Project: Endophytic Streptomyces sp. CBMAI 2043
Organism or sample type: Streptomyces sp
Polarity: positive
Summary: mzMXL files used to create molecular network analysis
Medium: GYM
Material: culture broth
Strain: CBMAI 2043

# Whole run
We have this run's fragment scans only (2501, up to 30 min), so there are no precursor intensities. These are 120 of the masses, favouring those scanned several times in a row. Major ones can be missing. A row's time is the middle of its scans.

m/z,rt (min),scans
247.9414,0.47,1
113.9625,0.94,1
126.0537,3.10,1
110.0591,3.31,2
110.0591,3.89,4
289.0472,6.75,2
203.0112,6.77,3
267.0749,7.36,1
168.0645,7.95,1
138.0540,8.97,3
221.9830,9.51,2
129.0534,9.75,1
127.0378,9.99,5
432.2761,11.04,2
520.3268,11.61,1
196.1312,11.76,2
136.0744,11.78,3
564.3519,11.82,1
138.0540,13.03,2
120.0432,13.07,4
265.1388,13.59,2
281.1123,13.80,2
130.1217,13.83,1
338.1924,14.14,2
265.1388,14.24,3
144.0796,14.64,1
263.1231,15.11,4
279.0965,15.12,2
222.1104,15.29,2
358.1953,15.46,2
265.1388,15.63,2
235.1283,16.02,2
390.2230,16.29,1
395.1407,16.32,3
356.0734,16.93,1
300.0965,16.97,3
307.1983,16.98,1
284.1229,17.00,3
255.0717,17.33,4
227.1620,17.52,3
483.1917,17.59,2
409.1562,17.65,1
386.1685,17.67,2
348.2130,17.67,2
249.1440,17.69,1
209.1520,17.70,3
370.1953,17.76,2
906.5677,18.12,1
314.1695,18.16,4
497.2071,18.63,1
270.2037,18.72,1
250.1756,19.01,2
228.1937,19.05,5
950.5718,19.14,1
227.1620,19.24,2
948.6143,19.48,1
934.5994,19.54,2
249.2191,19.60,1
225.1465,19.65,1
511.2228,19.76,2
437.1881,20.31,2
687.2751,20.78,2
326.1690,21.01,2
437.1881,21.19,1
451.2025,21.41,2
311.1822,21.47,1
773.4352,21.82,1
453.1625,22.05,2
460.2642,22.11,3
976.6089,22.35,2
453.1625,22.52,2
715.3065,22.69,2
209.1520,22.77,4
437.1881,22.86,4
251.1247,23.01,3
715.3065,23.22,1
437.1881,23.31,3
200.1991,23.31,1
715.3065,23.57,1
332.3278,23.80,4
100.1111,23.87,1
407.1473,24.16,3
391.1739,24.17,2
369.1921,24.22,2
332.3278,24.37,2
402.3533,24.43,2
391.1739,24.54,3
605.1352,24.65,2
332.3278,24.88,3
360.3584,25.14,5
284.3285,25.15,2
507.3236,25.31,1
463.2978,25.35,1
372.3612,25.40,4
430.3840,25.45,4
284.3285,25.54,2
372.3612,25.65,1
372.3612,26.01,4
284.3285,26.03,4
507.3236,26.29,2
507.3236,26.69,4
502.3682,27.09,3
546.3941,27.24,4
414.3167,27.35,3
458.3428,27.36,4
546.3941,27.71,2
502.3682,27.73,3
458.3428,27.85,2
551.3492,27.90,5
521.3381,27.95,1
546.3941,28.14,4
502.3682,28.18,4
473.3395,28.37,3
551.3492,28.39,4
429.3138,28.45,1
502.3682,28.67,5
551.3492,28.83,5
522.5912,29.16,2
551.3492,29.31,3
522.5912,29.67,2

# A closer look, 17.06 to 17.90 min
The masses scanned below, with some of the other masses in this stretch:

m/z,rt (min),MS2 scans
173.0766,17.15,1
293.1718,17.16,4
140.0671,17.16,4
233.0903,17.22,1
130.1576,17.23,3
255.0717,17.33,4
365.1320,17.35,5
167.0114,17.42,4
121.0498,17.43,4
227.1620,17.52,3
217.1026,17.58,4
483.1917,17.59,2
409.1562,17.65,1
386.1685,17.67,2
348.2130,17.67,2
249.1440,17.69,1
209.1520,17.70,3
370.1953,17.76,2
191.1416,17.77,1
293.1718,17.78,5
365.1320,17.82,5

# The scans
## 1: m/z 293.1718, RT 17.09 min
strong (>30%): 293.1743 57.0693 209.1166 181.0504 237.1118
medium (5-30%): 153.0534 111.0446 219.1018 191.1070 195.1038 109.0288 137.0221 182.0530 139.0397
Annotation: Precursor loses C4H8 to 237.1118. Ranked ion formulas (unconfirmed): C17H25O4+, score 0.66. Top candidate: [M+H]+ of C17H24O4. Assuming C17H25O4+: assigned ions: 237.1118 C13H17O4+, 219.1018 C13H15O3+, 209.1166 C12H17O3+, 191.1070 C12H15O2+, 181.0504 C9H9O4+, 139.0397 C7H7O3+, 111.0446 C6H7O2+, 109.0288 C6H5O2+, 57.0693 C4H9+. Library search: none.

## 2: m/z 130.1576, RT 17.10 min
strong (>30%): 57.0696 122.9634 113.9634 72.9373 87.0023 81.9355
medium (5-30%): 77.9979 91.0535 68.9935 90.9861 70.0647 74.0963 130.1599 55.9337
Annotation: Best ion formula, uncertain: C8H20N+. Much of the strong signal is not assigned to this ion.

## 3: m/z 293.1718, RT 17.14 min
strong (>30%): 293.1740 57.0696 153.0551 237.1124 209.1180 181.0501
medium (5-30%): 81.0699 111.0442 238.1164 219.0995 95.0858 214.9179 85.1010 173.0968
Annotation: Precursor loses C4H8 to 237.1124. Ranked ion formulas (unconfirmed): C17H25O4+, score 0.68. Top candidate: [M+H]+ of C17H24O4. Assuming C17H25O4+: fragment formulas: 237.1124 C13H17O4+, 209.1180 C12H17O3+, 181.0501 C9H9O4+, 173.0968 C12H13O+, 153.0551 C8H9O3+, 111.0442 C6H7O2+, 95.0858 C7H11+, 85.1010 C6H13+, 81.0699 C6H9+, 57.0696 C4H9+. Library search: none.

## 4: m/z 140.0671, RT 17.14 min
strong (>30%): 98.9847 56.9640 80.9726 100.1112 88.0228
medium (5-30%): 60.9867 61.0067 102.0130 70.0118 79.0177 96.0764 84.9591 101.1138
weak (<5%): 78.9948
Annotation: No formula scored well. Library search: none.

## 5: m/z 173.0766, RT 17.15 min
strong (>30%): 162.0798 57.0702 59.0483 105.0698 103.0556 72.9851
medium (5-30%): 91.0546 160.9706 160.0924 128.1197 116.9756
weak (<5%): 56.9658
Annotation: Fragments with one fitting formula: 59.0483 C3H7O+, 57.0702 C4H9+. No formula scored well. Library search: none.

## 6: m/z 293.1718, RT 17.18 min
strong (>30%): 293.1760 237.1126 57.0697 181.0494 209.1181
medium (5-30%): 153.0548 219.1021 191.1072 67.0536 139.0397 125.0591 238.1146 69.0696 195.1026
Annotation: Precursor loses C4H8 to 237.1126. Ranked ion formulas (unconfirmed): C17H25O4+, score 0.71. Top candidate: [M+H]+ of C17H24O4. Assuming C17H25O4+: assigned product ions: 237.1126 C13H17O4+, 219.1021 C13H15O3+, 209.1181 C12H17O3+, 191.1072 C12H15O2+, 181.0494 C9H9O4+, 153.0548 C8H9O3+, 139.0397 C7H7O3+, 125.0591 C7H9O2+, 69.0696 C5H9+, 67.0536 C5H7+, 57.0697 C4H9+. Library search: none.

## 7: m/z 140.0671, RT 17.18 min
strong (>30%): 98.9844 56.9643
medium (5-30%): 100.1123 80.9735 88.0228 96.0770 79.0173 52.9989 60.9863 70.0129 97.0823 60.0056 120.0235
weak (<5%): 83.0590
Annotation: Best ion formula, uncertain: C5H11NNaO2+. This spectrum alone may not be enough to confirm it. Much of the strong signal is not assigned to this ion.

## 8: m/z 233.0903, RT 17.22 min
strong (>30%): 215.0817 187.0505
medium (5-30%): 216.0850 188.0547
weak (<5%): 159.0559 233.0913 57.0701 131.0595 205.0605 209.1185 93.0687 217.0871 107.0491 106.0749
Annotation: [M+H]+ of nalidixic acid (C12H12N2O3); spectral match. c1cc2c(=O)c(C(=O)O)cn(CC)c2nc1C. Belongs to Organoheterocyclic compounds / Diazanaphthalenes.
Annotated peaks:
- 131.0595 C8H7N2+
- 159.0559 C9H7N2O+
- 187.0505 C10H7N2O2+
- 205.0605 C10H9N2O3+
- 215.0817 C12H11N2O2+
- 233.0913 C12H13N2O3+ precursor

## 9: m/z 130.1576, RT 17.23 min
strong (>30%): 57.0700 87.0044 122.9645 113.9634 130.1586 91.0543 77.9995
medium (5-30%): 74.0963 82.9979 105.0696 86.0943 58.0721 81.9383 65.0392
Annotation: Best ion formula, uncertain: C8H20N+. Much of the strong signal is not assigned to this ion.

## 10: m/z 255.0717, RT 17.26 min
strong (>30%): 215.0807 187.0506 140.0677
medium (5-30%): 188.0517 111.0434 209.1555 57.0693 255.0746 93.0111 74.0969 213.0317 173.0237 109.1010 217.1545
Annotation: [M+Na]+ of C12H12N2O3; best candidate, uncertain: nalidixic acid, CCn1cc(C(=O)O)c(=O)c2ccc(C)nc21. Likely class: Diazanaphthalenes.
Annotated peaks:
- 57.0693 C4H9+
- 111.0434 C6H7O2+
- 187.0506 C10H7N2O2+
- 215.0807 C12H11N2O2+
- 255.0746 C12H12N2NaO3+ precursor
Structure candidates for C12H12N2O3 [M+Na]+, most likely first:
- nalidixic acid, CCn1cc(C(=O)O)c(=O)c2ccc(C)nc21 (61%)
- 1,5-dimethyl-3-oxo-2-phenylpyrazole-4-carboxylic acid, Cc1c(C(=O)O)c(=O)n(-c2ccccc2)n1C (6%)
- none of these (33%)

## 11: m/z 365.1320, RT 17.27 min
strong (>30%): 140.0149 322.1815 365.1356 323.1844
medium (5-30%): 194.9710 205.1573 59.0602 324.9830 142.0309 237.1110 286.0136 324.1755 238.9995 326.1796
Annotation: Best ion formula, uncertain: C20H22NaO5+. A better scan would help confirm this. Much of the strong signal is not assigned to this ion.

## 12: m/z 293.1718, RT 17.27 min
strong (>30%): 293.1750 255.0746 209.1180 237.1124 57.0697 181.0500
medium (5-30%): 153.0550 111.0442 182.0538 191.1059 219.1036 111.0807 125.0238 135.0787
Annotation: Precursor loses C4H8 to 237.1124. Fragments with one fitting formula: 111.0807 C7H11O+, 111.0442 C6H7O2+, 57.0697 C4H9+. No formula scored well. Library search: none.

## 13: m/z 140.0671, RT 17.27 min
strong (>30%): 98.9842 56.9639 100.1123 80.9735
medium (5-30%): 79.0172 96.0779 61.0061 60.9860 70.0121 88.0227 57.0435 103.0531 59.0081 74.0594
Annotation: Precursor loses CO2 to 96.0779. Fragments with one fitting formula: 74.0594 C3H8NO+. No formula scored well. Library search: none.

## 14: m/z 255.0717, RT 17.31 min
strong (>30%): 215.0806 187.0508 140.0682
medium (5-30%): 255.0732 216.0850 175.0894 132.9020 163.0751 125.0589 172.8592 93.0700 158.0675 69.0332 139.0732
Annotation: [M+Na]+ of C12H12N2O3; best candidate, uncertain: nalidixic acid, CCn1cc(C(=O)O)c(=O)c2ccc(C)nc21. Likely class: Diazanaphthalenes.
Annotated peaks:
- 69.0332 C4H5O+
- 93.0700 C7H9+
- 125.0589 C7H9O2+
- 163.0751 C10H11O2+
- 187.0508 C10H7N2O2+
- 215.0806 C12H11N2O2+
- 255.0732 C12H12N2NaO3+ precursor
Structure candidates for C12H12N2O3 [M+Na]+, most likely first:
- nalidixic acid, CCn1cc(C(=O)O)c(=O)c2ccc(C)nc21 (61%)
- none of these (39%)

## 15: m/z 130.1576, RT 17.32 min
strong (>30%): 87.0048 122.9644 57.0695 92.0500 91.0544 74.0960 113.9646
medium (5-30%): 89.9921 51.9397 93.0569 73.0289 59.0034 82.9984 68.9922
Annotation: Best ion formula, uncertain: C8H20N+. A better scan would help confirm this. Much of the strong signal is not assigned to this ion.

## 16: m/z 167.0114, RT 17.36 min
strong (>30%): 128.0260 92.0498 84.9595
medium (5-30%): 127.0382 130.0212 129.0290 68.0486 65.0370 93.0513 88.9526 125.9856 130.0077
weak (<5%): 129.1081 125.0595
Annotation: No formula scored well. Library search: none.

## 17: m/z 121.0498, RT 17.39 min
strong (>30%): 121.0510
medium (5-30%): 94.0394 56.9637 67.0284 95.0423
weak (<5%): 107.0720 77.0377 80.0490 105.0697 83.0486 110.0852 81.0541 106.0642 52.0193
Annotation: Likely formula C5H4N4 ([M+H]+, ion C5H5N4+). This spectrum alone may not be enough to confirm it.
Annotated peaks:
- 67.0284 C3H3N2+
- 94.0394 C4H4N3+
- 121.0510 C5H5N4+ precursor
Structure candidates for C5H4N4 [M+H]+, most likely first:
- Purine, c1ncc2nc[nH]c2n1 (51%)
- none of these (49%)

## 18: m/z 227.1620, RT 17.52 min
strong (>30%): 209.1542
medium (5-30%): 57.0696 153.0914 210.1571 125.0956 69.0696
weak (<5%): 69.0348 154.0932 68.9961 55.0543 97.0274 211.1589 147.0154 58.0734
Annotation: Likely formula C13H22O3 ([M+H]+, ion C13H23O3+).
Annotated peaks:
- 57.0696 C4H9+
- 69.0696 C5H9+
- 125.0956 C8H13O+
- 153.0914 C9H13O2+
- 209.1542 C13H21O2+

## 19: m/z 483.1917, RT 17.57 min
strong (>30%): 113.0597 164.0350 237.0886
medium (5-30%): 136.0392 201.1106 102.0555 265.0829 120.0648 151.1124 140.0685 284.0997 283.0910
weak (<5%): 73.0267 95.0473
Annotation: Likely formula C22H30N2O10 ([M+H]+, ion C22H31N2O10+).
Annotated peaks:
- 102.0555 C4H8NO2+
- 113.0597 C6H9O2+
- 120.0648 C4H10NO3+
- 136.0392 C7H6NO2+
- 151.1124 C10H15O+
- 164.0350 C8H6NO3+
- 265.0829 C12H13N2O5+
- 283.0910 C12H15N2O6+

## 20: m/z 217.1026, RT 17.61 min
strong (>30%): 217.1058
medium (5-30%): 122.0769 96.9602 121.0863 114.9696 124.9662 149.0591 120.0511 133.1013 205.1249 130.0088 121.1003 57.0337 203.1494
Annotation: Fragments with one fitting formula: 57.0337 C3H5O+. No formula scored well. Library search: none.

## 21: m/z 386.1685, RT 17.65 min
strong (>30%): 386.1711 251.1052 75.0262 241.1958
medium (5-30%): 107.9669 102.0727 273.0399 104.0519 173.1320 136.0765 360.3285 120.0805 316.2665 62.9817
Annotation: Fragments with one fitting formula: 173.1320 C13H17+, 120.0805 C8H10N+. No formula scored well. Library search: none.

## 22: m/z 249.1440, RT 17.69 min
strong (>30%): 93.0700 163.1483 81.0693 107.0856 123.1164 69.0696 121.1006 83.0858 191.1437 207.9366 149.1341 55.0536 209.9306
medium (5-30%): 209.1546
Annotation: Likely formula C13H22O3 ([M+Na]+, ion C13H22NaO3+). Another ion of the same compound would help confirm this.
Annotated peaks:
- 55.0536 C4H7+
- 69.0696 C5H9+
- 81.0693 C6H9+
- 83.0858 C6H11+
- 93.0700 C7H9+
- 107.0856 C8H11+
- 121.1006 C9H13+
- 123.1164 C9H15+
- 163.1483 C12H19+
- 191.1437 C13H19O+

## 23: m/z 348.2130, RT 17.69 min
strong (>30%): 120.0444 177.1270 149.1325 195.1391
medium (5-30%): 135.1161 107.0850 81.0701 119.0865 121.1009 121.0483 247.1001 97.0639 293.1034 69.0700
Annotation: Likely formula C20H29NO4 ([M+H]+, ion C20H30NO4+).
Annotated peaks:
- 69.0700 C5H9+
- 81.0701 C6H9+
- 97.0639 C6H9O+
- 107.0850 C8H11+
- 120.0444 C7H6NO+
- 121.1009 C9H13+
- 135.1161 C10H15+
- 149.1325 C11H17+
- 177.1270 C12H17O+

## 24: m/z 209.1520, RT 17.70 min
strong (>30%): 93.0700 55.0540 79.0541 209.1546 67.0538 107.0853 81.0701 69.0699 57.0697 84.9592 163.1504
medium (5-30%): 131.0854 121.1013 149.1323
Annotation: Comes out with scan 22, and the two masses fit one molecule, C13H22O3, as [M+Na]+ there and [M+H-H2O]+ here. The ion is then C13H21O2+.
Annotated peaks:
- 55.0540 C4H7+
- 57.0697 C4H9+
- 67.0538 C5H7+
- 69.0699 C5H9+
- 79.0541 C6H7+
- 81.0701 C6H9+
- 93.0700 C7H9+
- 107.0853 C8H11+
- 121.1013 C9H13+
- 131.0854 C10H11+
- 149.1323 C11H17+
- 209.1546 C13H21O2+ precursor

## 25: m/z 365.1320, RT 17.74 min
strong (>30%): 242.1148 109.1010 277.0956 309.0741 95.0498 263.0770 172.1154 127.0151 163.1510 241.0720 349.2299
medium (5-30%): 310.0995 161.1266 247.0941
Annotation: Fragments with one fitting formula: 109.1010 C8H13+, 95.0498 C6H7O+. Ranked ion formulas (unconfirmed): C18H25N2O2S2+, score 0.13. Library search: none.

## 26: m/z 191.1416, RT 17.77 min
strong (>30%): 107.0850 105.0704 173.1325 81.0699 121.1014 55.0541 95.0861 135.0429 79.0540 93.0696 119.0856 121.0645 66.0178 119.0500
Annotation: Ion formula C13H19O+; adduct and structure open.
Annotated peaks:
- 55.0541 C4H7+
- 79.0540 C6H7+
- 81.0699 C6H9+
- 93.0696 C7H9+
- 95.0861 C7H11+
- 105.0704 C8H9+
- 107.0850 C8H11+
- 119.0500 C8H7O+
- 119.0856 C9H11+
- 121.0645 C8H9O+
- 121.1014 C9H13+
- 173.1325 C13H17+

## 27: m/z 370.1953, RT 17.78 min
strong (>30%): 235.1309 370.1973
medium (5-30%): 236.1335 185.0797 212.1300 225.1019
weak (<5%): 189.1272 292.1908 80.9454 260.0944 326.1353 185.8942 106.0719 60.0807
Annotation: Best ion formula, uncertain: C20H29NNaO4+.
Annotated peaks:
- 189.1272 C13H17O+
- 235.1309 C12H20NaO3+
- 292.1908 C17H26NO3+
- 370.1973 C20H29NNaO4+ precursor

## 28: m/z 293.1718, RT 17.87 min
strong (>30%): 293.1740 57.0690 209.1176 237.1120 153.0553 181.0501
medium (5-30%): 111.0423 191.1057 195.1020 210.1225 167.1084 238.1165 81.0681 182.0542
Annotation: Precursor loses C4H8 to 237.1120. Ranked ion formulas (unconfirmed): C17H25O4+, score 0.47. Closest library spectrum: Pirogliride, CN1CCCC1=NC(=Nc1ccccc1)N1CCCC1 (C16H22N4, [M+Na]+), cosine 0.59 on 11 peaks; too weak to name it.

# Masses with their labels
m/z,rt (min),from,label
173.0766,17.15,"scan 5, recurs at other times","unlabelled (perhaps background, or a peak's tail)"
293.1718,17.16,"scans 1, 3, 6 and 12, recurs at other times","unlabelled (perhaps background, or a peak's tail)"
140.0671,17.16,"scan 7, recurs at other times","tentatively C5H11NNaO2+ (the spectrum may be mixed) (perhaps background, or a peak's tail)"
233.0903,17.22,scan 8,"putatively nalidixic acid, C12H12N2O3 [M+H]+"
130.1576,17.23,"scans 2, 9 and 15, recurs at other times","tentatively C8H20N+ (the spectrum may be mixed) (perhaps background, or a peak's tail)"
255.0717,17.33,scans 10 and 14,"tentatively nalidixic acid, C12H12N2O3 [M+Na]+"
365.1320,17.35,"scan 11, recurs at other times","tentatively C20H22NaO5+ (the spectrum may be mixed) (perhaps background, or a peak's tail)"
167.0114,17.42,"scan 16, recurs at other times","unlabelled (perhaps background, or a peak's tail)"
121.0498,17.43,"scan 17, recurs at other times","probably C5H4N4 [M+H]+ (perhaps background, or a peak's tail)"
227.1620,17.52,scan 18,probably C13H22O3 [M+H]+
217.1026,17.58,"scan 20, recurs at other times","unlabelled (perhaps background, or a peak's tail)"
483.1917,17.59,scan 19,probably C22H30N2O10 [M+H]+
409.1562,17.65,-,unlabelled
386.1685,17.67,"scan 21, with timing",probably [M+K]+ of the molecule that gives 348.2130 (C20H29NO4)
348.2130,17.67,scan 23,probably C20H29NO4 [M+H]+
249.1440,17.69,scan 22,probably C13H22O3 [M+Na]+
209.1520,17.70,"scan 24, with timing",probably [M+H-H2O]+ of the molecule that gives 249.1440 (C13H22O3)
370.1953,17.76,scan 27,tentatively C20H29NNaO4+
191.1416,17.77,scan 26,C13H19O+
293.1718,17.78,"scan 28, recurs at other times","unlabelled (perhaps background, or a peak's tail)"
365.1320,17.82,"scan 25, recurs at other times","unlabelled (perhaps background, or a peak's tail)"

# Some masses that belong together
- At 17.67 min, 2 masses probably come from one molecule, C20H29NO4: 348.2130 [M+H]+ and 386.1685 [M+K]+.
- At 17.69 min, 2 masses probably come from one molecule, C13H22O3: 249.1440 [M+Na]+ and 209.1520 [M+H-H2O]+.